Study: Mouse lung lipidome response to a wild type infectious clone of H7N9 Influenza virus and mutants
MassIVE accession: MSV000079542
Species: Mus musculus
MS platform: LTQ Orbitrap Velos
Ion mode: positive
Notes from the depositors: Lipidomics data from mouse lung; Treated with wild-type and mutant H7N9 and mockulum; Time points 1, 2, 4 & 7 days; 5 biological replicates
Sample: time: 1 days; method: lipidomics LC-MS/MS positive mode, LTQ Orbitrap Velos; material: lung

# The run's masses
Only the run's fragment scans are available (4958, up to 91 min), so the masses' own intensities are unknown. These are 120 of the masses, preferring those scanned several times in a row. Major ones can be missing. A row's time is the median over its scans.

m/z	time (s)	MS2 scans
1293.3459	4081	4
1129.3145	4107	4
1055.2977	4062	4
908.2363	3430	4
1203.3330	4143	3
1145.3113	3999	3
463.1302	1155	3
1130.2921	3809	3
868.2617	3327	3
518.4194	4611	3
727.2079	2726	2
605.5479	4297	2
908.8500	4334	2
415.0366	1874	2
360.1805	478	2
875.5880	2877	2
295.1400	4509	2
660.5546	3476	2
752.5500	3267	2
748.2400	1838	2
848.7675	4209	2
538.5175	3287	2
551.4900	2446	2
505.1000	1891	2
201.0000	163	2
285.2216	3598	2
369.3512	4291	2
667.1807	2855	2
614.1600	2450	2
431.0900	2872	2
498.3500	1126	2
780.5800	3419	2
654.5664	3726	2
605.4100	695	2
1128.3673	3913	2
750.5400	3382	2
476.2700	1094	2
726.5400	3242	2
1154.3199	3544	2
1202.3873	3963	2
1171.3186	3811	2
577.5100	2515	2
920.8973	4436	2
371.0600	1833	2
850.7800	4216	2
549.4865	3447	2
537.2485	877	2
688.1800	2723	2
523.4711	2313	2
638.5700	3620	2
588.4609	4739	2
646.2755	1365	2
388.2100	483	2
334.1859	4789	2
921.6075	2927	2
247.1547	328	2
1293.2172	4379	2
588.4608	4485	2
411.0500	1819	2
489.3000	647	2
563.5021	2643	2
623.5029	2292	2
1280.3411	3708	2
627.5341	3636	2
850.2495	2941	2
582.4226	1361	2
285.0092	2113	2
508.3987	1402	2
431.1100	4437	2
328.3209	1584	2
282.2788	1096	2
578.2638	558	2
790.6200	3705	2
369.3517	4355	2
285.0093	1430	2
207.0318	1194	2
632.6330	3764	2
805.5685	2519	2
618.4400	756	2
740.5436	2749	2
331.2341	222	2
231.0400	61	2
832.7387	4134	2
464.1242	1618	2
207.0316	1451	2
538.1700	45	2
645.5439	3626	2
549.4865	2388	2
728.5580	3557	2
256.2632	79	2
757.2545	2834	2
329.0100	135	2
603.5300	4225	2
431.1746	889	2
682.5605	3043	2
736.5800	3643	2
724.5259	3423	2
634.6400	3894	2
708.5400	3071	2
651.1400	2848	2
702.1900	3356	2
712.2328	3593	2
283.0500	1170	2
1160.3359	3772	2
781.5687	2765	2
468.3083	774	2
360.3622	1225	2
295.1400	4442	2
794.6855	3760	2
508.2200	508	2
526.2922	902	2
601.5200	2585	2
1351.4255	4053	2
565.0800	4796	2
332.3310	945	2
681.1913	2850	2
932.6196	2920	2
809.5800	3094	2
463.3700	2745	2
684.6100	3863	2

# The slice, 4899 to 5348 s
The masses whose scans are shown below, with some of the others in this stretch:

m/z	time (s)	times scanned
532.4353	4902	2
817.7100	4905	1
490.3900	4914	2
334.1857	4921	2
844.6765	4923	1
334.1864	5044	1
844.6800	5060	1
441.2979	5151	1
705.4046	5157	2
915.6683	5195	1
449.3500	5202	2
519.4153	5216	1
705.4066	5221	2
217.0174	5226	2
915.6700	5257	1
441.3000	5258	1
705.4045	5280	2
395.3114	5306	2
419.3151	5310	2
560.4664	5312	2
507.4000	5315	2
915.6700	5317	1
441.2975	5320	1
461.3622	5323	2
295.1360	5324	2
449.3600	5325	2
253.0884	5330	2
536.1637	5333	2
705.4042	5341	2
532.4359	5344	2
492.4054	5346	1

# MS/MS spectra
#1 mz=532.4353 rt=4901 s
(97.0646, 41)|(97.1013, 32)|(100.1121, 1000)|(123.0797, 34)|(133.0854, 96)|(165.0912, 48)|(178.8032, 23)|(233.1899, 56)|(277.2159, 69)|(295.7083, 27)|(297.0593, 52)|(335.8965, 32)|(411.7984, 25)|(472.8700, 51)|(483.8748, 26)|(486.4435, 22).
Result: Composition C33H58NO4+; not identified further. A better scan would help confirm this. Estimated probability 0.90.
Fragment ions:
- m/z 277.2159 C18H29O2+
- m/z 233.1899 C16H25O+
- m/z 165.0912 C10H13O2+
- m/z 100.1121 C6H14N+
- m/z 97.0646 C6H9O+

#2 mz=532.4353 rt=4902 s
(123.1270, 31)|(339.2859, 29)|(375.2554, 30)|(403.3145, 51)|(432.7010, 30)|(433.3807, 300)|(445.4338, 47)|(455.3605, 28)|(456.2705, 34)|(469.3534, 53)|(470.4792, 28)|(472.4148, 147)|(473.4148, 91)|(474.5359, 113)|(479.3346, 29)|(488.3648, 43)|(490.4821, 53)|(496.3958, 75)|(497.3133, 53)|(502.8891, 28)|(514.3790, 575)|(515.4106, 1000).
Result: Composition C33H58NO4+; not identified further. Estimated probability 0.92.
Fragment ions:
- m/z 515.4106 C33H55O4+
- m/z 472.4148 C31H54NO2+

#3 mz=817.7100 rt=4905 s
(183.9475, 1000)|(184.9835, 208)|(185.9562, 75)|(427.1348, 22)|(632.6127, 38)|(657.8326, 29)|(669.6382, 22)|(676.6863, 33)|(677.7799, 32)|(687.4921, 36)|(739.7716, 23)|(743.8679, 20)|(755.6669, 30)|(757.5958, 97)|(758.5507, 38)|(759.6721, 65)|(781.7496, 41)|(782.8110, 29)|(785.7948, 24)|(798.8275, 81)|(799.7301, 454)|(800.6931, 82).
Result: Tentative composition C47H96N2O6P+. The selected precursor is its M+2 isotope peak.

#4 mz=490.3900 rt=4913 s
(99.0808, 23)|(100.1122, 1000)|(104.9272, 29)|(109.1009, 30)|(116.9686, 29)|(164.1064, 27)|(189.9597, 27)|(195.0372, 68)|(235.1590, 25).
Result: Tentative composition C30H52NO4+. A better scan would help confirm this. Estimated probability 0.58.
Fragment ions:
- m/z 100.1122 C6H14N+

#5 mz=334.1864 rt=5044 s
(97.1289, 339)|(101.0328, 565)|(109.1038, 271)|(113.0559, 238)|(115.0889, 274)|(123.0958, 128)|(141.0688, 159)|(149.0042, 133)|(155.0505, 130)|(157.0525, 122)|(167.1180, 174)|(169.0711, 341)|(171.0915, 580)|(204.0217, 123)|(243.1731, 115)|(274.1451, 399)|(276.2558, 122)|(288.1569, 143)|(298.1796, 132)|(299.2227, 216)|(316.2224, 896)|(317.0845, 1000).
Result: Low-mass fragments fit 171.0915 C11H11N2+, 167.1180 C9H15N2O+.

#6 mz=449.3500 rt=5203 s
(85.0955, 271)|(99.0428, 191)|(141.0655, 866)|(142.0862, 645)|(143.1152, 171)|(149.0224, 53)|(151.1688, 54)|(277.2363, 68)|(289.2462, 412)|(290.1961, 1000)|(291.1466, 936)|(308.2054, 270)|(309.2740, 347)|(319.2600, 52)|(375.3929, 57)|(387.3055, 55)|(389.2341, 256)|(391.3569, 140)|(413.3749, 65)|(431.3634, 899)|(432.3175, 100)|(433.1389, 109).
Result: Low-mass fragments fit 142.0862 C7H12NO2+, 141.0655 C6H9N2O2+.

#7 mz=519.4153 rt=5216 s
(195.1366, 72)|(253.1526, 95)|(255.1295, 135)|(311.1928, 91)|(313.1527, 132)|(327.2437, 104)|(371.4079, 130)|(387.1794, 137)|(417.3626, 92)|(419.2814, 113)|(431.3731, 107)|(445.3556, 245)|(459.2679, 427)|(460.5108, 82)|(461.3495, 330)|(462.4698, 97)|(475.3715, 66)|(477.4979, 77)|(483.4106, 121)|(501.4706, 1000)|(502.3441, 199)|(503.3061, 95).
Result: Tentative composition C31H55N2O4+. A better scan would help confirm this.

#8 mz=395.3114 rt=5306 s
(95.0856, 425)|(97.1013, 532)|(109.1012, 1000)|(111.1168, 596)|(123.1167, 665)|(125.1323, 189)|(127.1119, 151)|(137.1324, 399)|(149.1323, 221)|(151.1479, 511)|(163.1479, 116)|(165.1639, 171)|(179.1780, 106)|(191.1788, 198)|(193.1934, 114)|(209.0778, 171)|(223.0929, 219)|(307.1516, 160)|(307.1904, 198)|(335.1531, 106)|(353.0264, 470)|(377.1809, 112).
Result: Low-mass fragments fit 165.1639 C12H21+, 163.1479 C12H19+, 151.1479 C11H19+, 149.1323 C11H17+, 137.1324 C10H17+, 127.1119 C8H15O+, 125.1323 C9H17+, 123.1167 C9H15+, 111.1168 C8H15+, 109.1012 C8H13+, 97.1013 C7H13+, 95.0856 C7H11+.

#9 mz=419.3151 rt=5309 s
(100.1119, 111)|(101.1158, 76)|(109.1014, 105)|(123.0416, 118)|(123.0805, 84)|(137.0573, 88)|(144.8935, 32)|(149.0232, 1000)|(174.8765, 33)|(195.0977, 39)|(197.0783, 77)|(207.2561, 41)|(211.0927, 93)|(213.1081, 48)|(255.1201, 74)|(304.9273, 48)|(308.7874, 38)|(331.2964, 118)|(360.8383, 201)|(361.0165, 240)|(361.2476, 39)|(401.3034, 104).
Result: [M+H]+ of C26H42O4; a weak lead is Diisononyl phthalate, CC(C)CCCCCCOC(=O)c1ccccc1C(=O)OCCCCCCC(C)C or something close to it. Estimated probability 0.55.
Ranked candidates for C26H42O4 [M+H]+:
- Diisononyl phthalate, CC(C)CCCCCCOC(=O)c1ccccc1C(=O)OCCCCCCC(C)C, p=50%
- something else, p=50%
Fragment ions:
- m/z 401.3034 C26H41O3+
- m/z 149.0232 C8H5O3+
- m/z 123.0805 C8H11O+
- m/z 109.1014 C8H13+

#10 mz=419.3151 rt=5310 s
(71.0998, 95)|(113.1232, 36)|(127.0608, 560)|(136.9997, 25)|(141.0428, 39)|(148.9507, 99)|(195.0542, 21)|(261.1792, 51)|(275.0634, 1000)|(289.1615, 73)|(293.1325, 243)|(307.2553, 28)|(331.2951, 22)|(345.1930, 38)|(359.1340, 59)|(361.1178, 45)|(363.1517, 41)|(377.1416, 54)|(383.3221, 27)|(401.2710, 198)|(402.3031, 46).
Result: Composition C26H43O4+; not identified further. A better scan would help confirm this. Some main peaks are unassigned, so the spectrum may be mixed.

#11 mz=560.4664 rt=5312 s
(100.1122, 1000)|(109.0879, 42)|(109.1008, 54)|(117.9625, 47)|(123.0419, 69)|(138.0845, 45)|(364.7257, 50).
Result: Tentative composition C35H62NO4+. A better scan would help confirm this. Estimated probability 0.74.
Fragment ions:
- m/z 109.1008 C8H13+
- m/z 100.1122 C6H14N+

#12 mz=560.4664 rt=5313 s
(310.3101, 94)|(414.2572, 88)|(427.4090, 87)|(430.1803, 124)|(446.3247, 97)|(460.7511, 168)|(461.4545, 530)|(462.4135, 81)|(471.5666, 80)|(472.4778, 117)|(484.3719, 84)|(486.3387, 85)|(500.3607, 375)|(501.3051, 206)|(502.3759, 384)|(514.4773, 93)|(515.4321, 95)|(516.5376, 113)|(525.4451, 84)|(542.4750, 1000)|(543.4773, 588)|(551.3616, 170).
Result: Tentative composition C35H62NO4+. A better scan would help confirm this. Some main peaks are unassigned, so the spectrum may be mixed.

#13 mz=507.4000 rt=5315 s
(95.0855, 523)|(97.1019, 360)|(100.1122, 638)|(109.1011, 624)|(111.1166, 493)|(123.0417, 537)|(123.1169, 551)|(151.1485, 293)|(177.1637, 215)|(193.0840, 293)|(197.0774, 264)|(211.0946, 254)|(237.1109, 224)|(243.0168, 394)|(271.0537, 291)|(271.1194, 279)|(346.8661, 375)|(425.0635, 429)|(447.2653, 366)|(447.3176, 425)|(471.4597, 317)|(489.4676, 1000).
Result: Low-mass fragments fit 151.1485 C11H19+, 123.1169 C9H15+, 111.1166 C8H15+, 109.1011 C8H13+, 100.1122 C6H14N+, 97.1019 C7H13+, 95.0855 C7H11+.

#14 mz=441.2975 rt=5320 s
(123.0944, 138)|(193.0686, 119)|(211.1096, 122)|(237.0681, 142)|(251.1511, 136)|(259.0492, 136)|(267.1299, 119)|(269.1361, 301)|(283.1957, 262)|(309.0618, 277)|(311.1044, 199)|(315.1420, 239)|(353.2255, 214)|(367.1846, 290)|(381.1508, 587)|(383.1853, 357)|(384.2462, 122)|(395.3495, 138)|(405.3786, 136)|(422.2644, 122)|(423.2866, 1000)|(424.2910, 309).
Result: Tentative composition C26H42NaO4+. A better scan would help confirm this.

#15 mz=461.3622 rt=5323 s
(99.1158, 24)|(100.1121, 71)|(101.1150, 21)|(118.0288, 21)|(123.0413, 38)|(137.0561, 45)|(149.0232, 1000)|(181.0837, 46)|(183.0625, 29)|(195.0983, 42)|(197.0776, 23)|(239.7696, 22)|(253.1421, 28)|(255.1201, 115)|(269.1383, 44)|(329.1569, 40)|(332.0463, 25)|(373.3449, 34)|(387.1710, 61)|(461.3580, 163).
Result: Ion C29H49O4+, likely [M+H]+ of C29H48O4; structure open. Estimated probability 0.75. Class: Benzene and substituted derivatives. A better scan would help confirm this.
Ranked candidates for C29H48O4 [M+H]+:
- 1-O-decyl 2-O-undecyl benzene-1,2-dicarboxylate, CCCCCCCCCCCOC(=O)c1ccccc1C(=O)OCCCCCCCCCC, p=15%
- 2-henicosoxycarbonylbenzoic acid, CCCCCCCCCCCCCCCCCCCCCOC(=O)c1ccccc1C(=O)O, p=5%
- something else, p=80%
Fragment ions:
- m/z 461.3580 precursor
- m/z 149.0232 C8H5O3+

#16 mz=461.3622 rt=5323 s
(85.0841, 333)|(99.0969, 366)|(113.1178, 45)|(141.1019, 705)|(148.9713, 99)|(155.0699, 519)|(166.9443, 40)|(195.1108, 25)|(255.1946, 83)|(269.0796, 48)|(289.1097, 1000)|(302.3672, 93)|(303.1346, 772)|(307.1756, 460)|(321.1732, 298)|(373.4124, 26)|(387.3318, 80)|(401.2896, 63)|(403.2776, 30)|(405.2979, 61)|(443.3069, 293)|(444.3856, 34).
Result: Composition C29H49O4+; not identified further. A better scan would help confirm this. Some main peaks are unassigned, so the spectrum may be mixed.

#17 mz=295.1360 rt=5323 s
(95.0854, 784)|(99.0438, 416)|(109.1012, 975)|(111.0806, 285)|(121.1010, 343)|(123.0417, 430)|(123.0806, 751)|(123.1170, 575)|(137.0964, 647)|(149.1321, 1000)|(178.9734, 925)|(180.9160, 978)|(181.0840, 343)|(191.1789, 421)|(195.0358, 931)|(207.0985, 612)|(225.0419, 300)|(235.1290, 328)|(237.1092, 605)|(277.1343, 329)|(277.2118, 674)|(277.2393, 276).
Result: Low-mass fragments fit 149.1321 C11H17+, 137.0964 C9H13O+, 123.1170 C9H15+, 123.0806 C8H11O+, 121.1010 C9H13+, 111.0806 C7H11O+, 109.1012 C8H13+, 95.0854 C7H11+.

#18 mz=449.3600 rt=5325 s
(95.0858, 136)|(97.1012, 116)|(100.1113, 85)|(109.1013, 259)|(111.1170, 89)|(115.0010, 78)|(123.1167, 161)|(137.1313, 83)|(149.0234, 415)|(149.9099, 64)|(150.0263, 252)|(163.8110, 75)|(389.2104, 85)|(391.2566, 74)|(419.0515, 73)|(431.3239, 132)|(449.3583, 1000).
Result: Low-mass fragments fit 123.1167 C9H15+, 111.1170 C8H15+, 109.1013 C8H13+, 100.1113 C6H14N+, 97.1012 C7H13+, 95.0858 C7H11+.

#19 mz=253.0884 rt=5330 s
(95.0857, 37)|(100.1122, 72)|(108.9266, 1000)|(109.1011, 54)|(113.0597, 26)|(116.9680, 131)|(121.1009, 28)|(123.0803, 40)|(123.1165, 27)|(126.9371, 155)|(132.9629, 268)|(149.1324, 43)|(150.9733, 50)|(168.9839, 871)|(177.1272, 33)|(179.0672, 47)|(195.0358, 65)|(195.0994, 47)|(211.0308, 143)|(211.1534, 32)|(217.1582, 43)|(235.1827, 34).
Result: Low-mass fragments fit 109.1011 C8H13+.

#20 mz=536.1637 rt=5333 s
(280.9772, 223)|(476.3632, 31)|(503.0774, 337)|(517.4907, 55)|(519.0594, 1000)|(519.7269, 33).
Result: Reads as siloxane background ion. A better scan would help confirm this. Estimated probability 0.93.

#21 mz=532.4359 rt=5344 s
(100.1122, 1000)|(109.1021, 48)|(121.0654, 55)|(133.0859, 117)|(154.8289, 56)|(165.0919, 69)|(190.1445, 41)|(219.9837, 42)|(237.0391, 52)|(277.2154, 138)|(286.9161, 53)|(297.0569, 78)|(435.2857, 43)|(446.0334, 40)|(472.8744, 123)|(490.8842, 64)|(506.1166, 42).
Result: Tentative composition C33H58NO4+. A better scan would help confirm this. Estimated probability 0.77.
Fragment ions:
- m/z 277.2154 C18H29O2+
- m/z 190.1445 C9H20NO3+
- m/z 165.0919 C10H13O2+
- m/z 121.0654 C8H9O+
- m/z 109.1021 C8H13+
- m/z 100.1122 C6H14N+

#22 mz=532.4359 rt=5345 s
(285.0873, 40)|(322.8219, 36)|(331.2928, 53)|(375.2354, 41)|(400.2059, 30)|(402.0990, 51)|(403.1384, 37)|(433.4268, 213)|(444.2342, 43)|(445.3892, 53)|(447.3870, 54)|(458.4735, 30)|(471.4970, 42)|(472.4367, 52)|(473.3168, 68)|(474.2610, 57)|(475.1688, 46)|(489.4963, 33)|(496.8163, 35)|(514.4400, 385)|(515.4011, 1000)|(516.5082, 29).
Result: Tentative composition C33H58NO4+.

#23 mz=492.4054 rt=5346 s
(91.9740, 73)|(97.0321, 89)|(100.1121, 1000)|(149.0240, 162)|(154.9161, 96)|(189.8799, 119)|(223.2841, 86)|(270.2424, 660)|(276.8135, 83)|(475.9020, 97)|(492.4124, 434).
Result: Tentative composition C30H54NO4+. A better scan would help confirm this. Estimated probability 0.70.
Fragment ions:
- m/z 270.2424 C16H32NO2+
- m/z 149.0240 C8H5O3+
- m/z 100.1121 C6H14N+

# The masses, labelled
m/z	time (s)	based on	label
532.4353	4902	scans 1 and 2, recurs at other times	probably C33H58NO4+ (perhaps background, or a peak's tail)
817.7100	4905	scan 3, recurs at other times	perhaps an isotope peak of C47H96N2O6P+ (perhaps background, or a peak's tail)
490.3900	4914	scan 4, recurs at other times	tentatively C30H52NO4+ (perhaps background, or a peak's tail)
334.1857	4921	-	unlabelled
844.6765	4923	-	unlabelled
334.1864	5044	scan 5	unlabelled
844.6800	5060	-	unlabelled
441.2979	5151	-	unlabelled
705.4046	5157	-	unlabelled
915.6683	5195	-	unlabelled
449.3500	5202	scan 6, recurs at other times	unlabelled (perhaps background, or a peak's tail)
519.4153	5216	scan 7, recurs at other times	tentatively C31H55N2O4+ (perhaps background, or a peak's tail)
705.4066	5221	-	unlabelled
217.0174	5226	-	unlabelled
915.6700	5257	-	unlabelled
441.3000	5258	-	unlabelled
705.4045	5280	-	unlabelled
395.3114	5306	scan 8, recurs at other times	unlabelled (perhaps background, or a peak's tail)
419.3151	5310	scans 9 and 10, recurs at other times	tentatively Diisononyl phthalate or an isomer, C26H42O4 [M+H]+, usually a lab contaminant (perhaps background, or a peak's tail)
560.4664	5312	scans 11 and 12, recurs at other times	tentatively C35H62NO4+ (perhaps background, or a peak's tail)
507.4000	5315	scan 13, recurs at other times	unlabelled (perhaps background, or a peak's tail)
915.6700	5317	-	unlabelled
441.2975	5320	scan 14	tentatively C26H42NaO4+
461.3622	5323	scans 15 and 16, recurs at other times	probably C29H48O4 [M+H]+ (perhaps background, or a peak's tail)
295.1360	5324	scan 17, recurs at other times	unlabelled (perhaps background, or a peak's tail)
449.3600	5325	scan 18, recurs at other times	unlabelled (perhaps background, or a peak's tail)
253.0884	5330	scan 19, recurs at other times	unlabelled (perhaps background, or a peak's tail)
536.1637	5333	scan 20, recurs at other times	probably a siloxane background ion (perhaps background, or a peak's tail)
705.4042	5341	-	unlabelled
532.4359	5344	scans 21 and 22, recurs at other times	tentatively C33H58NO4+ (perhaps background, or a peak's tail)
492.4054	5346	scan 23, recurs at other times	tentatively C30H54NO4+ (perhaps background, or a peak's tail)